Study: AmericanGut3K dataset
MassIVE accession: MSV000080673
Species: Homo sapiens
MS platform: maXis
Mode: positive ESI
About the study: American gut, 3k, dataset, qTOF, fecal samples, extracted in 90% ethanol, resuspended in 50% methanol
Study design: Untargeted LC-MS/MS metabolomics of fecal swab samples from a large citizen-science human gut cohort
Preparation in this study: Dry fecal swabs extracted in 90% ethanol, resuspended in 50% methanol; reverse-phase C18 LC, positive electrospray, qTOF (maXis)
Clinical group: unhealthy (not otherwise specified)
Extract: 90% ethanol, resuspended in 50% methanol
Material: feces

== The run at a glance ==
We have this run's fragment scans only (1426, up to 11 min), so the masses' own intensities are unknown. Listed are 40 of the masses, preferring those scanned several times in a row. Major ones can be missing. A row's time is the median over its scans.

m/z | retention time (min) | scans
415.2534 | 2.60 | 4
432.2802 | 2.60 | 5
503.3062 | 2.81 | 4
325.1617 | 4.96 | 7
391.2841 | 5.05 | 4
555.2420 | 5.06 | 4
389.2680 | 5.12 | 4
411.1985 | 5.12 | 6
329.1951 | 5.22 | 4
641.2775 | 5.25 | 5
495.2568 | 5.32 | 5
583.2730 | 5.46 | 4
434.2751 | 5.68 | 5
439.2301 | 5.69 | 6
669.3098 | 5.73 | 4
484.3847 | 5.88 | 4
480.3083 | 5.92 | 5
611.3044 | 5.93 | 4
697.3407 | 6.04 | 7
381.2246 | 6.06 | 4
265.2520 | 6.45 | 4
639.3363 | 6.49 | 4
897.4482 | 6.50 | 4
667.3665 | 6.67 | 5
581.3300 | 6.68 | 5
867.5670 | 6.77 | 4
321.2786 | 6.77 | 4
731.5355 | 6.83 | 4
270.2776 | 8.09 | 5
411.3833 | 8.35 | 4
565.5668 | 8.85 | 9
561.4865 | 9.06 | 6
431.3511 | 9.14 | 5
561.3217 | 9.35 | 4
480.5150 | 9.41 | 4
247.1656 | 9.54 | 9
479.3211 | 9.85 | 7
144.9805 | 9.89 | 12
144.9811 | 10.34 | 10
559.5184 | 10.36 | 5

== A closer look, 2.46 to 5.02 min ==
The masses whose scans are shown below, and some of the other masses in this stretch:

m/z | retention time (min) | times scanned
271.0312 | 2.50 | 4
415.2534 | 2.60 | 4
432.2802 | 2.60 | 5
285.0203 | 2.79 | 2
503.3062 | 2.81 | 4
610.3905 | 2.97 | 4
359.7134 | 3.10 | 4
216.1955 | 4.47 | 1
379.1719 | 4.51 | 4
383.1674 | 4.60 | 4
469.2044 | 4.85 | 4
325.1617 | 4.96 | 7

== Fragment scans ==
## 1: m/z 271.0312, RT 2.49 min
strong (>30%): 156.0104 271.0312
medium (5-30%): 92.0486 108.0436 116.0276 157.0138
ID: [M+H]+ of sulfamethizole (C9H10N4O2S2); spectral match. c1(N)ccc(S(=O)(=O)Nc2nnc(C)s2)cc1.
Fragment ions: 271.0312 C9H11N4O2S2+ (precursor) | 156.0104 C6H6NO2S+ (piece *S(=O)(=O)c1ccc(N)cc1) | 116.0276 C3H6N3S+ (C6H5NO2S lost) | 108.0436 C6H6NO+ (C3H5N3OS2 lost) | 92.0486 C6H6N+ (piece *c1ccc(N)cc1)

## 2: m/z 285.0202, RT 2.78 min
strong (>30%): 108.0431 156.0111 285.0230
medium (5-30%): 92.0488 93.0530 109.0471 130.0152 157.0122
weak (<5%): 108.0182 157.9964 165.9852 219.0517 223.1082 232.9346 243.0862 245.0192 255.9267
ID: [M+H]+ of C10H9ClN4O2S. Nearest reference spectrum Sulfachloropyridazine, Nc1ccc(S(=O)(=O)Nc2ccc(Cl)nn2)cc1; the fit is partial, so an isomer is as likely. The spectrum does not separate it from Sulfaclozine (Nc1ccc(S(=O)(=O)Nc2cncc(Cl)n2)cc1).
Fragment ions: 285.0230 C10H10ClN4O2S+ (precursor) | 156.0111 C6H6NO2S+ (C4H4ClN3 lost) | 108.0431 C4H4N4+• | 92.0488 C6H6N+ (C4H4ClN3O2S lost)

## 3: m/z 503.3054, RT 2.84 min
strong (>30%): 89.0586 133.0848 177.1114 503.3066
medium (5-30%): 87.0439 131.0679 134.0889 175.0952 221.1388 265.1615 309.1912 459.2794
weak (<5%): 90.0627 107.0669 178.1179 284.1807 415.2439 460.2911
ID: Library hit: undecaethylene glycol; C22H46O12; [M+H]+; OCCOCCOCCOCCOCCOCCOCCOCCOCCOCCOCCO.
Fragment ions: 503.3066 C22H47O12+ (precursor) | 221.1388 C10H21O5+ (piece *CCOCCOCCOCCOCCO) | 177.1114 C8H17O4+ (piece *CCOCCOCCOCCO) | 175.0952 C8H15O4+ | 133.0848 C6H13O3+ (piece *CCOCCOCCO) | 89.0586 C4H9O2+ (piece *CCOCCO) | 87.0439 C4H7O2+

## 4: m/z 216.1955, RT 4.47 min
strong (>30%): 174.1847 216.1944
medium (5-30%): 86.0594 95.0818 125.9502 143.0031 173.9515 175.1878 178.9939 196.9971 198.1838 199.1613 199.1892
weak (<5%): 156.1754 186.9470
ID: Ion C12H26NO2+, likely [M+H]+ of C12H25NO2; structure open.
Fragment ions: 216.1944 C12H26NO2+ (precursor) | 198.1838 C12H24NO+ (H2O lost) | 174.1847 C10H24NO+ (C2H2O lost) | 86.0594 C4H8NO+ (C8H18O lost)
Chance of each structure for C12H25NO2 [M+H]+: CC(=O)NCCCCCCCCCCO (in silico), p=0.10 | CCCCCCCCN(CCO)C(C)=O (in silico), p=0.06 | other, p=0.84

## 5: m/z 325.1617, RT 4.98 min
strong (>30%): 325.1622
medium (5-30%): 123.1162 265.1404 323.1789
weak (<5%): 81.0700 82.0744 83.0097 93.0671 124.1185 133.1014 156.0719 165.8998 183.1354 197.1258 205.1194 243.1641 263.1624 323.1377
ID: Ion C15H26NaO6+, likely [M+Na]+ of C15H26O6; structure open.
Fragment ions: 325.1622 C15H26NaO6+ (precursor) | 265.1404 C13H22NaO4+ (C2H4O2 lost) | 263.1624 C14H24NaO3+ (CH2O3 lost) | 205.1194 C11H18NaO2+ (C4H8O4 lost) | 183.1354 C9H20NaO2+ (C6H6O4 lost) | 133.1014 C10H13+ | 123.1162 C9H15+ | 83.0097 C2H4NaO2+ | 81.0700 C6H9+
Chance of each structure for C15H26O6 [M+Na]+: 2,2-bis(acetyloxymethyl)heptyl acetate, CCCCCC(COC(C)=O)(COC(C)=O)COC(C)=O, p=0.08 | (3,6-diacetyloxy-2,4-dimethylheptyl) acetate, CC(=O)OCC(C)C(OC(C)=O)C(C)CC(C)OC(C)=O, p=0.08 | other, p=0.84

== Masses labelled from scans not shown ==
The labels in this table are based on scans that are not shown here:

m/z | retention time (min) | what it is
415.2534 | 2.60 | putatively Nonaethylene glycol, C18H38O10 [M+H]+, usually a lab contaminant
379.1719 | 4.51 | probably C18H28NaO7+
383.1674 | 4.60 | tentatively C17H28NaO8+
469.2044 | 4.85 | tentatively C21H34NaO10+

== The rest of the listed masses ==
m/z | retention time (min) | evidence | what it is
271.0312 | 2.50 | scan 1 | putatively sulfamethizole, C9H10N4O2S2 [M+H]+, often an added standard
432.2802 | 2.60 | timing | probably [M+NH4]+ of the molecule that gives 415.2534 (putatively Nonaethylene glycol), usually a lab contaminant
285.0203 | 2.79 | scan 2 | tentatively Sulfachloropyridazine or an isomer, C10H9ClN4O2S [M+H]+, often an added standard
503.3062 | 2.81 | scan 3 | putatively undecaethylene glycol, C22H46O12 [M+H]+, usually a lab contaminant
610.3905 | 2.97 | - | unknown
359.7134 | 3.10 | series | likely a PEG-type polymer or detergent, in a series 44.026 Da apart in neutral mass
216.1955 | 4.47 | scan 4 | probably C12H25NO2 [M+H]+
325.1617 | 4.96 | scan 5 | probably C15H26O6 [M+Na]+

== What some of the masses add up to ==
- At 2.60 min, 2 masses probably come from one molecule, putatively Nonaethylene glycol (C18H38O10), usually a lab contaminant: 415.2534 [M+H]+ and 432.2802 [M+NH4]+.